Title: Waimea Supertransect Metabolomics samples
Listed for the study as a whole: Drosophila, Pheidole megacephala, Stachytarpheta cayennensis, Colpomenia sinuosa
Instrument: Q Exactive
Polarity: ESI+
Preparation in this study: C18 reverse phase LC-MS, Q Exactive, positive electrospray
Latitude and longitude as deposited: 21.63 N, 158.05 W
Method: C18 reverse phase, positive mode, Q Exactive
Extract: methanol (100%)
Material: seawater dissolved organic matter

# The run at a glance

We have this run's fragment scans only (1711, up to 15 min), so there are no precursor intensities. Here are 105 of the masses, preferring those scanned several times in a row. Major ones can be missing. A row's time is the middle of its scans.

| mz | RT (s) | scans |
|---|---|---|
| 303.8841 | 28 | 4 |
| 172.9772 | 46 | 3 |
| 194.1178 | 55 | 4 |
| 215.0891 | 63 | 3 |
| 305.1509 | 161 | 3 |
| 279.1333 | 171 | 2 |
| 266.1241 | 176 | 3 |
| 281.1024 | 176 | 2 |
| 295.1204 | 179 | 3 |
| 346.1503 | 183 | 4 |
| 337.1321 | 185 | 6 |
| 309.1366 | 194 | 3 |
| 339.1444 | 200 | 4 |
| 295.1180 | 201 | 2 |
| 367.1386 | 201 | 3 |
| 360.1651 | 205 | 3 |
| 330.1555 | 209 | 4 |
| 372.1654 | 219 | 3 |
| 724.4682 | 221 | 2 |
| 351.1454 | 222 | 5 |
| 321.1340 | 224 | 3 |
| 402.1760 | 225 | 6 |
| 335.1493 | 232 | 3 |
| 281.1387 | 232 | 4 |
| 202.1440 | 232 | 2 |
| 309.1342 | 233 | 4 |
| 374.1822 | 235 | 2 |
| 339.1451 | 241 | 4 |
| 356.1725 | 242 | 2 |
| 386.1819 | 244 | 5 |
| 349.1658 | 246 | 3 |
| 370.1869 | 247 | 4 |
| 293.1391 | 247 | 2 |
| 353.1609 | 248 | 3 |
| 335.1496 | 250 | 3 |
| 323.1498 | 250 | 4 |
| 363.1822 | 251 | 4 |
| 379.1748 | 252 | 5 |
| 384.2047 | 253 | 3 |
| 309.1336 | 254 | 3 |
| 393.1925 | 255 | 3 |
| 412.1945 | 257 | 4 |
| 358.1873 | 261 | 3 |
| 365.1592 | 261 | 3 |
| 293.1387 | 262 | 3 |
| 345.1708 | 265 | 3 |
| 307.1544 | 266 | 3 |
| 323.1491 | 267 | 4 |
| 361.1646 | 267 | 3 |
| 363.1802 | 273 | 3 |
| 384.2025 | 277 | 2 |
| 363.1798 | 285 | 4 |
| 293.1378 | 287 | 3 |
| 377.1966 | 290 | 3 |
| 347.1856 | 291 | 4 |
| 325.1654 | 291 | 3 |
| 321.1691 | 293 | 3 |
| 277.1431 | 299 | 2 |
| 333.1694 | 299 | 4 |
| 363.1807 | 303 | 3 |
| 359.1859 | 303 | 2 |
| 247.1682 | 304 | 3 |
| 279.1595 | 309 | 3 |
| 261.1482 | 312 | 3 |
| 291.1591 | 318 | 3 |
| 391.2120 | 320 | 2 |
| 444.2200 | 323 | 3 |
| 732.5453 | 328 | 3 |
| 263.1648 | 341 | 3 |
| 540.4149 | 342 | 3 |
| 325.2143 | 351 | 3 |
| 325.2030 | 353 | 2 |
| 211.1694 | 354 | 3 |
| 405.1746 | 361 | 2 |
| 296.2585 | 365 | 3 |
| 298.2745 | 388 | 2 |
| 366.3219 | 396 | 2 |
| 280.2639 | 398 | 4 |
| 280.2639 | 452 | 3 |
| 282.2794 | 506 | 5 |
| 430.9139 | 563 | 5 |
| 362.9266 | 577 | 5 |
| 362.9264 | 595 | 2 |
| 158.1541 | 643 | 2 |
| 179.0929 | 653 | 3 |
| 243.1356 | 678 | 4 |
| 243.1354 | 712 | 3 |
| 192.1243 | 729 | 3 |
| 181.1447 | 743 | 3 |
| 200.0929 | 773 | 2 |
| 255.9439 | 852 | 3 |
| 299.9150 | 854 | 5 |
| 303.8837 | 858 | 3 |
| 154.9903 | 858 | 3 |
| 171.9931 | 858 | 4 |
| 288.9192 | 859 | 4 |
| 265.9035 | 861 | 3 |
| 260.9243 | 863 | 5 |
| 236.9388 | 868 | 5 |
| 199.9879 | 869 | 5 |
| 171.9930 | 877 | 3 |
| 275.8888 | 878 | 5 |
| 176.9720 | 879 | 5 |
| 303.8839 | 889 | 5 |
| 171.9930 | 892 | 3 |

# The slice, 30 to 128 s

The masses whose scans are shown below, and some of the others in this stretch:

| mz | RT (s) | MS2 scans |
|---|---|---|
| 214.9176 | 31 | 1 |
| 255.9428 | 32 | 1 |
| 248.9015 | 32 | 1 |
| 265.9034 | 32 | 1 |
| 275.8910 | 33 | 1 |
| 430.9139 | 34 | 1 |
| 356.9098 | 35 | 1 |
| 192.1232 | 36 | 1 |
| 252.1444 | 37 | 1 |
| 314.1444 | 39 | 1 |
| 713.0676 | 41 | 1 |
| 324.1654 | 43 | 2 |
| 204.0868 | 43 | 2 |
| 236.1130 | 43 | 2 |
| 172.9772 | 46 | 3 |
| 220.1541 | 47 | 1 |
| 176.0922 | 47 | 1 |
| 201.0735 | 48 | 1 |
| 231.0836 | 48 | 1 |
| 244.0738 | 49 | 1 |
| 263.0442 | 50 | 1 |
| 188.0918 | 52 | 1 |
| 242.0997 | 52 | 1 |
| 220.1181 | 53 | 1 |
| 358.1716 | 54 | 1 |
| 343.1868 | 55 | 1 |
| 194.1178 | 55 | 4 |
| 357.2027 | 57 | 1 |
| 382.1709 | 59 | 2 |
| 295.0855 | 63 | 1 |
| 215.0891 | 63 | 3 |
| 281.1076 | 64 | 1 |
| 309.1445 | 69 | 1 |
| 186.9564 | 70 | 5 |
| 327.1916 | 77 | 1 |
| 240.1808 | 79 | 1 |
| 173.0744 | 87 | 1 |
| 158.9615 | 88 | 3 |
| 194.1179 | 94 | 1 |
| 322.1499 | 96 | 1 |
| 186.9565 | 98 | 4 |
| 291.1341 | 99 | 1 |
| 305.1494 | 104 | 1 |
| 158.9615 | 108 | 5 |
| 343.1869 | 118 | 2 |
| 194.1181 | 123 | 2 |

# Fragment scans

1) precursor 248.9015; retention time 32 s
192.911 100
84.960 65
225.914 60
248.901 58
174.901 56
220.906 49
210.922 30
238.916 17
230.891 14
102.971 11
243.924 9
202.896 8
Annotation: Reads as inorganic or metal-containing ion.

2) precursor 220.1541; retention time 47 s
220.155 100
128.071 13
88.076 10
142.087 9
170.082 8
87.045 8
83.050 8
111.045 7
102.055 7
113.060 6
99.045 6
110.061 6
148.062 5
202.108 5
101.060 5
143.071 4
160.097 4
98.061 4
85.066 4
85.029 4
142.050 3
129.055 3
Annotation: C10H22NO4+; most likely C10H21NO4 as [M+H]+. No structure assigned.
Assigned peaks: m/z 220.155 C10H22NO4+ (precursor) | m/z 160.097 C7H14NO3+ | m/z 148.062 C5H10NO4+ | m/z 143.071 C7H11O3+ | m/z 142.087 C7H12NO2+ | m/z 113.060 C6H9O2+ | m/z 111.045 C6H7O2+ | m/z 110.061 C6H8NO+ | m/z 102.055 C4H8NO2+ | m/z 101.060 C5H9O2+ | m/z 99.045 C5H7O2+ | m/z 98.061 C5H8NO+ | m/z 88.076 C4H10NO+ | m/z 87.045 C4H7O2+ | m/z 85.066 C5H9O+ | m/z 85.029 C4H5O2+ | m/z 83.050 C5H7O+

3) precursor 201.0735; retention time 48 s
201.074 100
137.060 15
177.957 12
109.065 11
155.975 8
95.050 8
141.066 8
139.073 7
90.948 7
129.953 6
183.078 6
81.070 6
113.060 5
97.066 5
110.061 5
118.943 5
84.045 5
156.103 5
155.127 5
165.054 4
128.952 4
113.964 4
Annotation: Reads as inorganic or metal-containing ion. A better scan would help confirm this.

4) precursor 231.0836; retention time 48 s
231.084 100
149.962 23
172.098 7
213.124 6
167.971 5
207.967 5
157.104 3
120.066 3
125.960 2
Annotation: Best ion formula, uncertain: C8H16NaO6+. This ion alone may not settle the call.

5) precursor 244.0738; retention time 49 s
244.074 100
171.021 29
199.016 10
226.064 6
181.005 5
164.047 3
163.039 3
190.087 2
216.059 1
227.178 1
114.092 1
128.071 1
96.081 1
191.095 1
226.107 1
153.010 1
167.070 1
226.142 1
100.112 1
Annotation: Best ion formula, uncertain: C11H15ClNO3+.
Assigned peaks: m/z 244.074 C11H15ClNO3+ (precursor) | m/z 226.064 C11H13ClNO2+ | m/z 199.016 C9H8ClO3+ | m/z 190.087 C11H12NO2+ | m/z 181.005 C9H6ClO2+ | m/z 171.021 C8H8ClO2+ | m/z 164.047 C6H11ClNO2+

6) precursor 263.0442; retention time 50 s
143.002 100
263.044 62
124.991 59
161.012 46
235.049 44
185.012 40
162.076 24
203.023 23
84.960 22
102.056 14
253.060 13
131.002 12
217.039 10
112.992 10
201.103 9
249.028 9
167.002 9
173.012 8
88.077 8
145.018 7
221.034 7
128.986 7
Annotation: Probably not a sample metabolite as such: calcium adduct ion, CaC8H15O7+.

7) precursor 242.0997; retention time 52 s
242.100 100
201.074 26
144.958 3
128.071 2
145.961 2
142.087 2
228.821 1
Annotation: Best ion formula, uncertain: C9H17NNaO5+. A better scan would help confirm this.
Assigned peaks: m/z 242.100 C9H17NNaO5+ (precursor) | m/z 201.074 C7H14NaO5+ | m/z 142.087 C7H12NO2+ | m/z 128.071 C6H10NO2+

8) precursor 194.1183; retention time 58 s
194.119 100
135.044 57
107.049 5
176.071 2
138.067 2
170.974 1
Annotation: The ion is C11H16NO2+.
Assigned peaks: m/z 194.119 C11H16NO2+ (precursor) | m/z 135.044 C8H7O2+ | m/z 107.049 C7H7O+

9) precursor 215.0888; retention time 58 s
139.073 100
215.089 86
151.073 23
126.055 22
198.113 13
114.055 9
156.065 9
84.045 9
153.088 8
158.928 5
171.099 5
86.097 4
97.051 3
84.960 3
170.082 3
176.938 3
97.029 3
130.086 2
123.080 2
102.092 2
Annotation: C8H16NaO5+; most likely C8H16O5 as [M+Na]+. No structure assigned. This ion alone may not settle the call.
Assigned peaks: m/z 215.089 C8H16NaO5+ (precursor) | m/z 171.099 C7H16NaO3+ | m/z 153.088 C7H14NaO2+ | m/z 151.073 C7H12NaO2+ | m/z 139.073 C6H12NaO2+

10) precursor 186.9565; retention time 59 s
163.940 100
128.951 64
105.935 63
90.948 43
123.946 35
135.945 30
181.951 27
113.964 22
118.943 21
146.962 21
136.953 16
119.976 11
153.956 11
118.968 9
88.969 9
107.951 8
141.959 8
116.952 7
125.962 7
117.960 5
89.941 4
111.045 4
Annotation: Reads as inorganic or metal-containing ion.

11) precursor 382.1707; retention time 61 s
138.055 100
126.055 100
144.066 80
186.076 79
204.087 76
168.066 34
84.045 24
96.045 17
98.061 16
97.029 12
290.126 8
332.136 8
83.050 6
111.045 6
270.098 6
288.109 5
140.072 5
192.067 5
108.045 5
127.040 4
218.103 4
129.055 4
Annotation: C15H28NO10+; most likely C15H27NO10 as [M+H]+. No structure assigned.
Assigned peaks: m/z 332.136 C14H22NO8+ | m/z 290.126 C12H20NO7+ | m/z 288.109 C12H18NO7+ | m/z 270.098 C12H16NO6+ | m/z 218.103 C9H16NO5+ | m/z 204.087 C8H14NO5+ | m/z 192.067 C10H10NO3+ | m/z 186.076 C8H12NO4+ | m/z 168.066 C8H10NO3+ | m/z 144.066 C6H10NO3+ | m/z 140.072 C7H10NO2+ | m/z 138.055 C7H8NO2+ | m/z 129.055 C6H9O3+ | m/z 127.040 C6H7O3+ | m/z 126.055 C6H8NO2+ | m/z 111.045 C6H7O2+ | m/z 108.045 C6H6NO+ | m/z 98.061 C5H8NO+ | m/z 97.029 C5H5O2+ | m/z 96.045 C5H6NO+ | m/z 84.045 C4H6NO+ | m/z 83.050 C5H7O+

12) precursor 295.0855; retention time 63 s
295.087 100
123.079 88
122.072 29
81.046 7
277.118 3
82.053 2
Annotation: C12H15N4O3S+; most likely C12H14N4O3S as [M+H]+. No structure assigned.
Chance of each structure for C12H14N4O3S [M+H]+: Cc1ncc(Cn2c(C)c(CC(=O)O)sc2=O)c(N)n1 (in silico) 0.14 | Cc1ncc(C[n+]2csc(C(O)C(=O)[O-])c2C)c(N)n1 (in silico) 0.03 | none of these 0.83
Assigned peaks: m/z 295.087 C12H15N4O3S+ (precursor) | m/z 123.079 C6H9N3+• | m/z 122.072 C6H8N3+ | m/z 81.046 C4H5N2+

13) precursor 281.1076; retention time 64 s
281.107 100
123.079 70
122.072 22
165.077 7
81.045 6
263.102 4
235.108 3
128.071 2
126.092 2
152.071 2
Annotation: Tentatively Cc1ncc(Cn2c(C)c(CCO)sc2=O)c(N)n1 (C12H16N4O2S, [M+H]+).
Chance of each structure for C12H16N4O2S [M+H]+: Cc1ncc(Cn2c(C)c(CCO)sc2=O)c(N)n1 0.65 | none of these 0.35
Assigned peaks: m/z 281.107 C12H17N4O2S+ (precursor) | m/z 165.077 C7H9N4O+ | m/z 123.079 C6H9N3+• | m/z 122.072 C6H8N3+ | m/z 81.045 C4H5N2+

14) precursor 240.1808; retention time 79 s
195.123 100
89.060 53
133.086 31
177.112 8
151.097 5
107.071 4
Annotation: [M+NH4]+ of C10H22O5, probably 3,6,9,12-Tetraoxatetradecan-1-ol, CCOCCOCCOCCOCCO.
Chance of each structure for C10H22O5 [M+NH4]+: 3,6,9,12-Tetraoxatetradecan-1-ol, CCOCCOCCOCCOCCO 0.73 | none of these 0.27
Assigned peaks: m/z 195.123 C8H19O5+ | m/z 177.112 C8H17O4+ | m/z 151.097 C6H15O4+ (*OCCOCCOCCO) | m/z 89.060 C4H9O2+

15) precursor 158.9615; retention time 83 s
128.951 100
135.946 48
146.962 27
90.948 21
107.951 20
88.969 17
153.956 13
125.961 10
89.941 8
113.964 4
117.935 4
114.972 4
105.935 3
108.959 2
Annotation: Reads as salt cluster ion.

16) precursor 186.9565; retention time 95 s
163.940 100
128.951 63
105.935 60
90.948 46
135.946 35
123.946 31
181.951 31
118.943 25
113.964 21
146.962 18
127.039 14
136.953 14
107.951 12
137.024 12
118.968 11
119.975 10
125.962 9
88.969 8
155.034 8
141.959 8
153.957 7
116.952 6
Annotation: Reads as inorganic or metal-containing ion.

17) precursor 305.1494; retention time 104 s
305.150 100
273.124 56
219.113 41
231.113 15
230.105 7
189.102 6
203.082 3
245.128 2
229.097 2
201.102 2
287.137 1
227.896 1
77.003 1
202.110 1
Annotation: Best ion formula, uncertain: C16H21N2O4+. The call may need more than this one scan.
Assigned peaks: m/z 305.150 C16H21N2O4+ (precursor) | m/z 273.124 C15H17N2O3+ | m/z 245.128 C14H17N2O2+ | m/z 231.113 C13H15N2O2+ | m/z 230.105 C13H14N2O2+• | m/z 219.113 C12H15N2O2+ | m/z 203.082 C11H11N2O2+ | m/z 189.102 C11H13N2O+

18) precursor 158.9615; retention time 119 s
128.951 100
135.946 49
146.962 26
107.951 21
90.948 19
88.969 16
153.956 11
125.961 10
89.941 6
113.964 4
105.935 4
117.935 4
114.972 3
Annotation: Reads as salt cluster ion.

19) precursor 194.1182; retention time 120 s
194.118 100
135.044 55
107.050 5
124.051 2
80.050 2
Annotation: The ion is C11H16NO2+.
Assigned peaks: m/z 194.118 C11H16NO2+ (precursor) | m/z 135.044 C8H7O2+ | m/z 107.050 C7H7O+

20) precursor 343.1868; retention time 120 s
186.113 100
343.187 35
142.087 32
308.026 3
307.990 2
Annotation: Best ion formula, uncertain: C16H27N2O6+.
Assigned peaks: m/z 343.187 C16H27N2O6+ (precursor) | m/z 186.113 C9H16NO3+ | m/z 142.087 C7H12NO2+

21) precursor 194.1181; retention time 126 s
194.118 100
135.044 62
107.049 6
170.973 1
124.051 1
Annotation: The ion is C11H16NO2+.
Assigned peaks: m/z 194.118 C11H16NO2+ (precursor) | m/z 135.044 C8H7O2+ | m/z 107.049 C7H7O+

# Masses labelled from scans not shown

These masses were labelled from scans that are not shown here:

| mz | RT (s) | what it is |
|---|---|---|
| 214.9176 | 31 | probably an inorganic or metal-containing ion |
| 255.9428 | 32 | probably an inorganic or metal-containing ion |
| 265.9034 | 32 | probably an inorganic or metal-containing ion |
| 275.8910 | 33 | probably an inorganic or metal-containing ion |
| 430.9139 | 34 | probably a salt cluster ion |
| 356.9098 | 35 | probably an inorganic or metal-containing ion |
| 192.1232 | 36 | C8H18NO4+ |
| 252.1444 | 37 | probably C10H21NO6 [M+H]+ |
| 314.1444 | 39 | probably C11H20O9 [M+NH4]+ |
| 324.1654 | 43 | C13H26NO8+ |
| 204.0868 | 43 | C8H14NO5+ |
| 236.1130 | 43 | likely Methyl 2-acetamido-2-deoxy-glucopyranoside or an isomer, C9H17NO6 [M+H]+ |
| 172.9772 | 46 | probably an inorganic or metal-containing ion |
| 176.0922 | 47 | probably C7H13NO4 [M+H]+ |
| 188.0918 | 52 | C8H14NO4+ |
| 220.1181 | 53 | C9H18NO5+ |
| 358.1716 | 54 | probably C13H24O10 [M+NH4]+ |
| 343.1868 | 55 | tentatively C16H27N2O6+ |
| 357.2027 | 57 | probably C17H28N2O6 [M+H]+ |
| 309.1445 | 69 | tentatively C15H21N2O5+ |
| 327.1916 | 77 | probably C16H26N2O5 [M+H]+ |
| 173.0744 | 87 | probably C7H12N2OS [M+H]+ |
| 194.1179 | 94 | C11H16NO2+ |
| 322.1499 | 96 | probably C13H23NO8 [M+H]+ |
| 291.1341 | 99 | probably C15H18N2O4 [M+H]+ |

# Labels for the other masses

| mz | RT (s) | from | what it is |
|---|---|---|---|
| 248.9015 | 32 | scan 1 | probably an inorganic or metal-containing ion |
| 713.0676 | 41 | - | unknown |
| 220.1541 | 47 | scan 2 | probably C10H21NO4 [M+H]+ |
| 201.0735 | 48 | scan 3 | probably an inorganic or metal-containing ion |
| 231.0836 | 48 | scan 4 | tentatively C8H16NaO6+ |
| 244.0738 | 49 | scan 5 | tentatively C11H15ClNO3+ |
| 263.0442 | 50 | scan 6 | probably a calcium adduct ion |
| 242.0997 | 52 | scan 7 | tentatively C9H17NNaO5+ |
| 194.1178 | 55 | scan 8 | C11H16NO2+ |
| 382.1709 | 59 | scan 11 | probably C15H27NO10 [M+H]+ |
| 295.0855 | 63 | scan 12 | probably C12H14N4O3S [M+H]+ |
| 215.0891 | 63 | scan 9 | probably C8H16O5 [M+Na]+ |
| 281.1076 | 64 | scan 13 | tentatively Cc1ncc(Cn2c(C)c(CCO)sc2=O)c(N)n1, C12H16N4O2S [M+H]+ |
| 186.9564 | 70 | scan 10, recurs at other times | probably an inorganic or metal-containing ion (perhaps background, or a peak's tail) |
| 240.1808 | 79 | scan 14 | likely 3,6,9,12-Tetraoxatetradecan-1-ol, C10H22O5 [M+NH4]+, usually a lab contaminant |
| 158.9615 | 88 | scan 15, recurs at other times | probably a salt cluster ion (perhaps background, or a peak's tail) |
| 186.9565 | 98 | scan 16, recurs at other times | probably an inorganic or metal-containing ion (perhaps background, or a peak's tail) |
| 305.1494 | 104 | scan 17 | tentatively C16H21N2O4+ |
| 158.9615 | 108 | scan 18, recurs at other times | probably a salt cluster ion (perhaps background, or a peak's tail) |
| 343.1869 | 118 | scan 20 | tentatively C16H27N2O6+ |
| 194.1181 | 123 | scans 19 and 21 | C11H16NO2+ |